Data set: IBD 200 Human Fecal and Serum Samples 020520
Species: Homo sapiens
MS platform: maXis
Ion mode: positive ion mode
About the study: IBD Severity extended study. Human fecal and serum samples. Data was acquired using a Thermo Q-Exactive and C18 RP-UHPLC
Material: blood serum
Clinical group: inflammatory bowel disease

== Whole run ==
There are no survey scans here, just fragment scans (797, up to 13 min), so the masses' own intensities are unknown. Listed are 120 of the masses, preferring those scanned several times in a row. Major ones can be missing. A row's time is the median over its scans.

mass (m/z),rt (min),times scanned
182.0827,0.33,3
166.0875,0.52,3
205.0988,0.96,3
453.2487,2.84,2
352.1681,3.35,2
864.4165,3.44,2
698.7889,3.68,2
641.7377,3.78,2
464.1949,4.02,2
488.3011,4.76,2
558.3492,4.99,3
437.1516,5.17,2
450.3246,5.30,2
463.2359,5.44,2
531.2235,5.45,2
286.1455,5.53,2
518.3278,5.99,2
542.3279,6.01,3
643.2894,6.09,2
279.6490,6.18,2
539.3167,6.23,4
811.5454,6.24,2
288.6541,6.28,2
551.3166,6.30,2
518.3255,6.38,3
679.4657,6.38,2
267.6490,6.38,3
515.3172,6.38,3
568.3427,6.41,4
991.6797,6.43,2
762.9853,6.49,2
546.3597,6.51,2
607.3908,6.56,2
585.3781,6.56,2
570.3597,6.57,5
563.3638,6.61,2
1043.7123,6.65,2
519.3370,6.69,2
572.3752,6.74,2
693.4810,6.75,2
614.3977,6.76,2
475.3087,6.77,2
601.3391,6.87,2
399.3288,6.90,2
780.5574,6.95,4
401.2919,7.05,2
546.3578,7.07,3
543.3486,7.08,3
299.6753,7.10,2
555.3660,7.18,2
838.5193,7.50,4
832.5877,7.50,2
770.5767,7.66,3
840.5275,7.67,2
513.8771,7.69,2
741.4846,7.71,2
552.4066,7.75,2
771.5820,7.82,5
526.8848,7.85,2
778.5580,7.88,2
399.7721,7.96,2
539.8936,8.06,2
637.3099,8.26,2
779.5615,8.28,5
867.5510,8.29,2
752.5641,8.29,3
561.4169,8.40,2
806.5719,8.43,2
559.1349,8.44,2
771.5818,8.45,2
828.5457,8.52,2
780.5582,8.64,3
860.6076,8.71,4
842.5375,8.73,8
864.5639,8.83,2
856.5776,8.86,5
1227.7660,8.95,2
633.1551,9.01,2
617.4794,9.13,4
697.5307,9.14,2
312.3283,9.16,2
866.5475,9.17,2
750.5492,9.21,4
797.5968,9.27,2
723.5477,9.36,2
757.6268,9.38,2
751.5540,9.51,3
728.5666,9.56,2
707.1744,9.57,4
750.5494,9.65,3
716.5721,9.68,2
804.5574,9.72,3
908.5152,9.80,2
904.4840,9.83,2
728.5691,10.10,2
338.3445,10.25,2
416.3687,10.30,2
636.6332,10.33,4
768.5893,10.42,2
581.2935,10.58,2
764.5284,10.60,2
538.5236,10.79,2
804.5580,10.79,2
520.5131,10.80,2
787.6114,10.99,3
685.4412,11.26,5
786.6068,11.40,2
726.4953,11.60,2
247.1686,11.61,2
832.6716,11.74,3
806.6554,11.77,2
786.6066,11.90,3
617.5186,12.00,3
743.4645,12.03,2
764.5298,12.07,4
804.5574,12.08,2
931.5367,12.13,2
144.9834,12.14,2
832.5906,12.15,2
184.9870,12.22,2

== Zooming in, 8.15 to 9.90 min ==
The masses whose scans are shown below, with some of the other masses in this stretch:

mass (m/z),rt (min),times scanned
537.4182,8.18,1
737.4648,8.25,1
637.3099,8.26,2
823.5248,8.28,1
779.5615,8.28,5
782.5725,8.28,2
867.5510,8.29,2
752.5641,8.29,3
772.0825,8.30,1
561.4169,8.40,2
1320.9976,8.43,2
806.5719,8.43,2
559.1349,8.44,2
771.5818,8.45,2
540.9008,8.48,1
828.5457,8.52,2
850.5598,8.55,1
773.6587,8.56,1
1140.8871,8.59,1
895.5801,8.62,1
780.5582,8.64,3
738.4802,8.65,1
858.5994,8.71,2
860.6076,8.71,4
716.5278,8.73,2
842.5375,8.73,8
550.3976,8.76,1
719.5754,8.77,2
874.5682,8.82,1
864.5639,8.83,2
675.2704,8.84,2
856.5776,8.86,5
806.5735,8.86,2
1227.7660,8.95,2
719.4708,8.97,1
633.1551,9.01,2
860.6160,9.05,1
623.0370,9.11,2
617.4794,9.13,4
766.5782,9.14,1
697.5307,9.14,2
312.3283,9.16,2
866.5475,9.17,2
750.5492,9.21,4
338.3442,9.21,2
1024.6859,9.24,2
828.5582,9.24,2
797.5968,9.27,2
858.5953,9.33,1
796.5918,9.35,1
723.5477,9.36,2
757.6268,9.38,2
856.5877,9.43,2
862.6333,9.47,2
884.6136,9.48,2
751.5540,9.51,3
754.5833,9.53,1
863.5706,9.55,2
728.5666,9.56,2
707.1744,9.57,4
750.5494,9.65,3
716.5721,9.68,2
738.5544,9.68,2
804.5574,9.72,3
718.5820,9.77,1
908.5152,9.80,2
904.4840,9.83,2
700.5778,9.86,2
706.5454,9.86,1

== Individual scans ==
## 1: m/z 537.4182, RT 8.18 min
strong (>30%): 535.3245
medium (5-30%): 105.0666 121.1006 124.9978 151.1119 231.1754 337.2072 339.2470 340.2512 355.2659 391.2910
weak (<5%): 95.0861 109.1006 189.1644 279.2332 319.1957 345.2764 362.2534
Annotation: By mass alone: 151.1119 C10H15O+, 105.0666 C3H9N2O2+.

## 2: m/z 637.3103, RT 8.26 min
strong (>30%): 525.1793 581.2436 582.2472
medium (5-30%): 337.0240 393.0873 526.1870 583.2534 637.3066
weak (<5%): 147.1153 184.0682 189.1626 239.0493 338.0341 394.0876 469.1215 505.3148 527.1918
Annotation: Ion formula probably C33H51O8P2+.
Peak assignments: 337.0240 C11H15O8P2+; 393.0873 C15H23O8P2+; 525.1793 C25H35O8P2+; 526.1870 C25H36O8P2+•; 581.2436 C29H43O8P2+ loss of C4H8; 637.3066 precursor
Candidates for C33H50O8P2 [M+H]+, with the chance of each: CC(C)(C)c1ccc(OP2(=O)OCC3(CO2)COP(=O)(Oc2ccc(C(C)(C)C)cc2C(C)(C)C)OC3)c(C(C)(C)C)c1: 47%; something else: 53%

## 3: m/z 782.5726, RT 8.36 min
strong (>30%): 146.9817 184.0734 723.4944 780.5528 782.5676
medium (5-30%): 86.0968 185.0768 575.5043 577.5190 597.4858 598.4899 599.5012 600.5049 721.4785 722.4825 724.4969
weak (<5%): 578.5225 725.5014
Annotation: Ion formula probably C42H82NNaO8P+. Class: Glycerophospholipids.
Peak assignments: 86.0968 C5H12N+; 146.9817 C2H5NaO4P+; 599.5012 C37H68NaO4+; 723.4944 C39H73NaO8P+ loss of C3H9N; 782.5676 precursor

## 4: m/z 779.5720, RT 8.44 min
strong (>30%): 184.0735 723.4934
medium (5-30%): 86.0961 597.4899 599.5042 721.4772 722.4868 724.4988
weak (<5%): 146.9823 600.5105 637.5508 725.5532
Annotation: Mass differences fit C6H12O6 to 599.5042. By mass alone: 86.0961 C5H12N+.

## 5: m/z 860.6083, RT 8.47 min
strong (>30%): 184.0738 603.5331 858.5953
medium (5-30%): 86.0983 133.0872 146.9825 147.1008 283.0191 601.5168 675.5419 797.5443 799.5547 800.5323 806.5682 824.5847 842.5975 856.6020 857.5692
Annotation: [M+H]+ of C46H86NO11P; a weak lead is CCCCCCCCCCCCCCCCCC(=O)OCC(COP(=O)([O-])OCC[N+](C)(C)C)OC(=O)CCCCCCC1C(O)CC(=O)C1C=CC(O)CCCCC or something close to it.

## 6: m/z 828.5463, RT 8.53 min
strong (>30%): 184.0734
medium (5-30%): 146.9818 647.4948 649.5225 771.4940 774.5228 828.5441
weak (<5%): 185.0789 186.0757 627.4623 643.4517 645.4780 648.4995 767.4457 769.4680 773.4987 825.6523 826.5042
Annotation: Ion formula probably C44H79NO11P+.
Peak assignments: 649.5225 C43H69O4+; 769.4680 C41H70O11P+ loss of C3H9N; 828.5441 precursor
Candidates for C44H78NO11P [M+H]+, with the chance of each: CCCCCC=CCC1C(=CC2OC2CCCC(=O)OC(COC(=O)CCCCCCCCCCCCCCC)COP(=O)([O-])OCC[N+](C)(C)C)C(=O)CC1O: 41%; something else: 59%

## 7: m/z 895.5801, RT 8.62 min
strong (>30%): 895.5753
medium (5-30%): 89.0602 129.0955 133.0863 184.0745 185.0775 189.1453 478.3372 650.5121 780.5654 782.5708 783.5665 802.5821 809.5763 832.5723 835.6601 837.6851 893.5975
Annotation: Mass differences fit C3H2O3 to 809.5763. By mass alone: 133.0863 C6H13O3+, 89.0602 C4H9O2+.

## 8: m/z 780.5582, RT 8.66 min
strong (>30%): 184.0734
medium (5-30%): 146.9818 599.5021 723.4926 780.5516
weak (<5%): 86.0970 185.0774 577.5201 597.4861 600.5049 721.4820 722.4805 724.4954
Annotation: Ion formula probably C42H80NNaO8P+. Class: Glycerophospholipids.
Peak assignments: 146.9818 C2H5NaO4P+; 577.5201 C37H69O4+; 721.4820 C39H71NaO8P+ loss of C3H9N; 723.4926 C39H73NaO8P+ loss of C3H7N; 780.5516 precursor

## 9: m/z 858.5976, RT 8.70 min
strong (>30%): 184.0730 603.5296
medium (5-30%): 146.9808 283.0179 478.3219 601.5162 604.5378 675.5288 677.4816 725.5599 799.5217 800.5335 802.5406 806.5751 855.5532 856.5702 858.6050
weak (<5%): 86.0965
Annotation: Ion formula probably C48H84NNaO8P+. The selected precursor is its M+2 isotope peak.

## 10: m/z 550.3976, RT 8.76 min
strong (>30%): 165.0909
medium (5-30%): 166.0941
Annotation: Ion formula probably C32H56NO4S+.
Peak assignments: 165.0909 C10H13O2+

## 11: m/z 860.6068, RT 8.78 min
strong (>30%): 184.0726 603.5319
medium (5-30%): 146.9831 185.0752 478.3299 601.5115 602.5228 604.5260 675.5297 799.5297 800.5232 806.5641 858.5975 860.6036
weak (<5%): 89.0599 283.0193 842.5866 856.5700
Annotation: [M+H]+ of C46H86NO11P; a weak lead is CCCCCCCCCCCCCCCCCC(=O)OCC(COP(=O)([O-])OCC[N+](C)(C)C)OC(=O)CCCC=CCC1C(O)CC(O)C1C=CC(O)CCCCC or something close to it.
Peak assignments: 478.3299 C24H49NO6P+

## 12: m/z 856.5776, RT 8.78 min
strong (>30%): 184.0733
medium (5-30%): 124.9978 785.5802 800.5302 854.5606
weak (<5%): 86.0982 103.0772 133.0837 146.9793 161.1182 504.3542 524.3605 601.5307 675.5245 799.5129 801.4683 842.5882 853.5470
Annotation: Ion formula probably C46H83NO11P+.

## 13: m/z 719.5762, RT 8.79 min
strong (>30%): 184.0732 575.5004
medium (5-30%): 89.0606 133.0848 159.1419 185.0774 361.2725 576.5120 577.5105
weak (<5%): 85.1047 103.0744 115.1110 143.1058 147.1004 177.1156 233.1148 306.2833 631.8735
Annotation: C39H80N2O7P+; most likely C39H79N2O7P as [M+H]+. No structure assigned.
Peak assignments: 576.5120 C33H71NO4P+

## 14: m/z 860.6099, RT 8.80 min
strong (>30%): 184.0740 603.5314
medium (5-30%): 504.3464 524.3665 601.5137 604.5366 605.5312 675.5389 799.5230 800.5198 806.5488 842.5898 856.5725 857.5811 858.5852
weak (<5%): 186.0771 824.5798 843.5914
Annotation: C46H87NO11P+; most likely C46H86NO11P as [M+H]+. No structure assigned. A better scan would help confirm this.
Peak assignments: 504.3464 C26H51NO6P+; 824.5798 C46H83NO9P+ loss of 2 H2O; 842.5898 C46H85NO10P+ loss of H2O

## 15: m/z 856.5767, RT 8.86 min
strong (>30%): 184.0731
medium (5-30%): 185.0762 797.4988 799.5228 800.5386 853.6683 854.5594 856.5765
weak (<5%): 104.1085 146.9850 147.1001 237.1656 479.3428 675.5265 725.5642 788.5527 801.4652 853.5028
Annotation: Ion formula probably C46H83NO11P+.
Peak assignments: 797.4988 C43H74O11P+ loss of C3H9N; 856.5765 precursor

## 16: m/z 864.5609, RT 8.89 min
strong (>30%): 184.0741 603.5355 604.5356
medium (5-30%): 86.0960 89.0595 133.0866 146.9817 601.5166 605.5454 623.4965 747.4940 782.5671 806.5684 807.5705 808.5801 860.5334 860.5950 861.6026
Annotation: By mass alone: 133.0866 C6H13O3+, 89.0595 C4H9O2+, 86.0960 C5H12N+.

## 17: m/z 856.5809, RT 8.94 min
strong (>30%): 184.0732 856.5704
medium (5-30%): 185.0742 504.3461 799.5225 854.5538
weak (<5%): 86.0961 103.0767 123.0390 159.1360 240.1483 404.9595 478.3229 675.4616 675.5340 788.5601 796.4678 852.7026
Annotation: Ion formula probably C46H83NO11P+.
Peak assignments: 86.0961 C5H12N+; 504.3461 C26H51NO6P+; 856.5704 precursor

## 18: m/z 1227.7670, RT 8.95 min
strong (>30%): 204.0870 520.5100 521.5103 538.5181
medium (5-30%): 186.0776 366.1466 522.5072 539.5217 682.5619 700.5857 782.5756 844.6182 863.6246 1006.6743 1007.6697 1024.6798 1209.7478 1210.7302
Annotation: The ion is C60H111N2O23+. Some main peaks are unassigned, so the spectrum may be mixed.

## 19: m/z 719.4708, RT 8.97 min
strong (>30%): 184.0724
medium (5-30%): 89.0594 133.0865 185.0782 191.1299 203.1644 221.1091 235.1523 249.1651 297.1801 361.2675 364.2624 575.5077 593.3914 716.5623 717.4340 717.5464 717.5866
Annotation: By mass alone: 133.0865 C6H13O3+, 89.0594 C4H9O2+.

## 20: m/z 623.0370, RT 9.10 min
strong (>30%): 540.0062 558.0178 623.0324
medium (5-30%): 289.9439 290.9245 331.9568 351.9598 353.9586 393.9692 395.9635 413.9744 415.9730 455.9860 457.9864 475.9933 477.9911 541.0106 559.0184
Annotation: Reads as inorganic or metal-containing ion. A better scan would help confirm this.

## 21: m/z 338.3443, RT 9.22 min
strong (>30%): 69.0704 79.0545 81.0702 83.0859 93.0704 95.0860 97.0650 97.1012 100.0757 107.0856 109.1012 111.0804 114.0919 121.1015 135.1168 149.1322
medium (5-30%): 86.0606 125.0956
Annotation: C22H44NO+; most likely C22H43NO as [M+H]+. No structure assigned. Class: Fatty Acyls.
Peak assignments: 69.0704 C5H9+; 79.0545 C6H7+; 81.0702 C6H9+; 83.0859 C6H11+; 86.0606 C4H8NO+; 93.0704 C7H9+; 95.0860 C7H11+; 97.0650 C6H9O+; 97.1012 C7H13+; 100.0757 C5H10NO+; 107.0856 C8H11+; 109.1012 C8H13+; 111.0804 C7H11O+; 114.0919 C6H12NO+; 121.1015 C9H13+; 125.0956 C8H13O+; 135.1168 C10H15+; 149.1322 C11H17+

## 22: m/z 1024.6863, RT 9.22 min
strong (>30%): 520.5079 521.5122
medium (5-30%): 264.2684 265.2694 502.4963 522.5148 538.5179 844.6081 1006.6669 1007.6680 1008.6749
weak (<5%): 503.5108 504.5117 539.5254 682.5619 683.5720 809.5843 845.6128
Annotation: The ion is C52H98NO18+. A better scan would help confirm this. Some main peaks are unassigned, so the spectrum may be mixed.

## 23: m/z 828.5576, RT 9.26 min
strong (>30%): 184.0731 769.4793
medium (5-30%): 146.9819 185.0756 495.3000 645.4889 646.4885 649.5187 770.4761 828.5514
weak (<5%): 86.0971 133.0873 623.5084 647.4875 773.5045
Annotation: Ion formula probably C46H80NNaO8P+. Class: Glycerophospholipids.
Peak assignments: 146.9819 C2H5NaO4P+; 495.3000 C29H45NaO3P+; 769.4793 C43H71NaO8P+ loss of C3H9N; 770.4761 C42H70NNaO8P+ loss of C4H10; 828.5514 precursor

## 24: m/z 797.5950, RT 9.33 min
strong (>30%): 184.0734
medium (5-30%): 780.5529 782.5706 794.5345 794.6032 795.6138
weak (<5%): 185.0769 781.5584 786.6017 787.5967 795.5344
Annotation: Ion formula probably C45H83NO8P+.

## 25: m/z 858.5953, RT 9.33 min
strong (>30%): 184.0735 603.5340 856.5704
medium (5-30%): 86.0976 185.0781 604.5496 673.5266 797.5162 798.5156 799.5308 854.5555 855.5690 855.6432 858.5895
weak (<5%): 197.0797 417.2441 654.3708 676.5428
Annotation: Ion formula probably C48H84NNaO8P+. The selected precursor is its M+2 isotope peak.

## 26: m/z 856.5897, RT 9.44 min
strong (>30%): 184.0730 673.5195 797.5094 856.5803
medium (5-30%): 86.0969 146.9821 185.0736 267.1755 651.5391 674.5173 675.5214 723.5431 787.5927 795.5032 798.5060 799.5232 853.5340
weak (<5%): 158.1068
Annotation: The ion is C48H84NNaO8P+. A better scan would help confirm this.
Peak assignments: 86.0969 C5H12N+; 146.9821 C2H5NaO4P+; 267.1755 C19H23O+; 797.5094 C45H75NaO8P+ loss of C3H9N; 798.5060 C44H74NNaO8P+ loss of C4H10; 799.5232 C45H77NaO8P+ loss of C3H7N; 856.5803 precursor

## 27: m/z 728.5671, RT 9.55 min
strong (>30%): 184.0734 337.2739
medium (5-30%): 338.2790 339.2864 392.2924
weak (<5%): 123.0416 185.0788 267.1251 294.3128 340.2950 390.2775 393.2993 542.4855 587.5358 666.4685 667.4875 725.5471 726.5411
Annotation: The ion is C41H79NO7P+. Class: Glycerophospholipids.
Peak assignments: 337.2739 C21H37O3+; 392.2924 C20H43NO4P+

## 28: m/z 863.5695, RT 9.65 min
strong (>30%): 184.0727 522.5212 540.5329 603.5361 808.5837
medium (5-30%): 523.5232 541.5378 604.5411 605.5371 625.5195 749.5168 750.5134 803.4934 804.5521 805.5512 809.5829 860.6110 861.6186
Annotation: No confident match or formula.

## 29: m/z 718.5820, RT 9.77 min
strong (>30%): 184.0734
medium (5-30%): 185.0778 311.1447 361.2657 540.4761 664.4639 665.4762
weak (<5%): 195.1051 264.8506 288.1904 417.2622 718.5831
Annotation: Lipid: PC O-32:1 (C40H80NO7P, [M+H]+).

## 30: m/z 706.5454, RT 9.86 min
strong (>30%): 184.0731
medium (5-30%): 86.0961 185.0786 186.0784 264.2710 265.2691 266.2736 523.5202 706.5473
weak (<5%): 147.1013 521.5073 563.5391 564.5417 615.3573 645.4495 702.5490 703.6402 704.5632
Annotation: PC 30:0, C38H76NO8P, [M+H]+; phosphatidylcholine by its class-specific fragments. Only the total of carbons and double bonds is known.
Peak assignments: 86.0961 C5H12N+; 706.5473 precursor

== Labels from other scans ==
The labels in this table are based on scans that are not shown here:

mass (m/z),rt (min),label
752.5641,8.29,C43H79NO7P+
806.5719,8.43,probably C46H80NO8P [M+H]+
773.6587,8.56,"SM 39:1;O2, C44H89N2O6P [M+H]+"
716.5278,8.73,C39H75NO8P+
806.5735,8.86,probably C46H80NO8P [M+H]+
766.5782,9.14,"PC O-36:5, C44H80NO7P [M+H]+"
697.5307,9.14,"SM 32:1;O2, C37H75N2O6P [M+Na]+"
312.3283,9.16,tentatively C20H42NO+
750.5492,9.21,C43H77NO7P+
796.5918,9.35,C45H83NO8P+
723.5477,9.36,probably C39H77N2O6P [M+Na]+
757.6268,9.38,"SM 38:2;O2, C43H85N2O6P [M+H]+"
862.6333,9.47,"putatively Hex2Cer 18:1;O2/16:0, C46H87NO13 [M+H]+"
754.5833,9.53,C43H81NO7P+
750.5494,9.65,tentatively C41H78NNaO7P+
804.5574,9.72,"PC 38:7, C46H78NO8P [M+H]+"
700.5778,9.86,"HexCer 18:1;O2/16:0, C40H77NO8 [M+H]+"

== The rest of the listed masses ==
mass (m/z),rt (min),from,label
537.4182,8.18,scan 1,unknown
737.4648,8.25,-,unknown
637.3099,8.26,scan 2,tentatively C33H51O8P2+
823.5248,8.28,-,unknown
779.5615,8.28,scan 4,unknown
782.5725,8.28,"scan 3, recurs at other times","tentatively C42H82NNaO8P+ (perhaps background, or a peak's tail)"
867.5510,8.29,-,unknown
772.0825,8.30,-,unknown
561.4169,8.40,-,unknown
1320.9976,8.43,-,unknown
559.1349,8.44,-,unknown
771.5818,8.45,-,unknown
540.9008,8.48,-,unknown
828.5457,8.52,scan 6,tentatively C44H79NO11P+
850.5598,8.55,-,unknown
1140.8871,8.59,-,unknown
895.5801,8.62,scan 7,unknown
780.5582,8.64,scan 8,tentatively C42H80NNaO8P+
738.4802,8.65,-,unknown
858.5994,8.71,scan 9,perhaps an isotope peak of C48H84NNaO8P+
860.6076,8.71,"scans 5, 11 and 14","tentatively CCCCCCCCCCCCCCCCCC(=O)OCC(COP(=O)([O-])OCC[N+](C)(C)C)OC(=O)CCCCCCC1C(O)CC(=O)C1C=CC(O)CCCCC or an isomer, C46H86NO11P [M+H]+"
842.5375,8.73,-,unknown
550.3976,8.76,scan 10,tentatively C32H56NO4S+
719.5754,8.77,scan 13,probably C39H79N2O7P [M+H]+
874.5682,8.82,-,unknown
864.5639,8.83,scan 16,unknown
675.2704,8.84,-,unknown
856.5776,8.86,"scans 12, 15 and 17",tentatively C46H83NO11P+
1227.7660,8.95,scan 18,probably C60H111N2O23+ (the spectrum may be mixed)
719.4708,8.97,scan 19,unknown
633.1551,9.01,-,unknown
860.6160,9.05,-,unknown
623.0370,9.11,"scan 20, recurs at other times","probably an inorganic or metal-containing ion (perhaps background, or a peak's tail)"
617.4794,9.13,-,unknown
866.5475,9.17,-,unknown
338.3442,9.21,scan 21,probably C22H43NO [M+H]+
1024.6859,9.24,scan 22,probably C52H98NO18+ (the spectrum may be mixed)
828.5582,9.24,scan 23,tentatively C46H80NNaO8P+
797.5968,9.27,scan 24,perhaps an isotope peak of C45H83NO8P+
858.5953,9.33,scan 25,perhaps an isotope peak of C48H84NNaO8P+
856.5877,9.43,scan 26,probably C48H84NNaO8P+
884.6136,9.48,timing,probably [M+Na]+ of the molecule that gives 862.6333 (putatively Hex2Cer 18:1;O2/16:0)
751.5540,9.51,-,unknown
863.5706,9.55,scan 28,unknown
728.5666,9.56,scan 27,C41H79NO7P+
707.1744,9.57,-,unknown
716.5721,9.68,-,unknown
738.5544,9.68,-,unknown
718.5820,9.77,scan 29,"PC O-32:1, C40H80NO7P [M+H]+"
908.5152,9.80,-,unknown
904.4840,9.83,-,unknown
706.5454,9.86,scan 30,"PC 30:0, C38H76NO8P [M+H]+"

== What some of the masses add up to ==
- At 9.47 min, 2 masses probably come from one molecule, putatively Hex2Cer 18:1;O2/16:0 (C46H87NO13): 862.6333 [M+H]+ and 884.6136 [M+Na]+.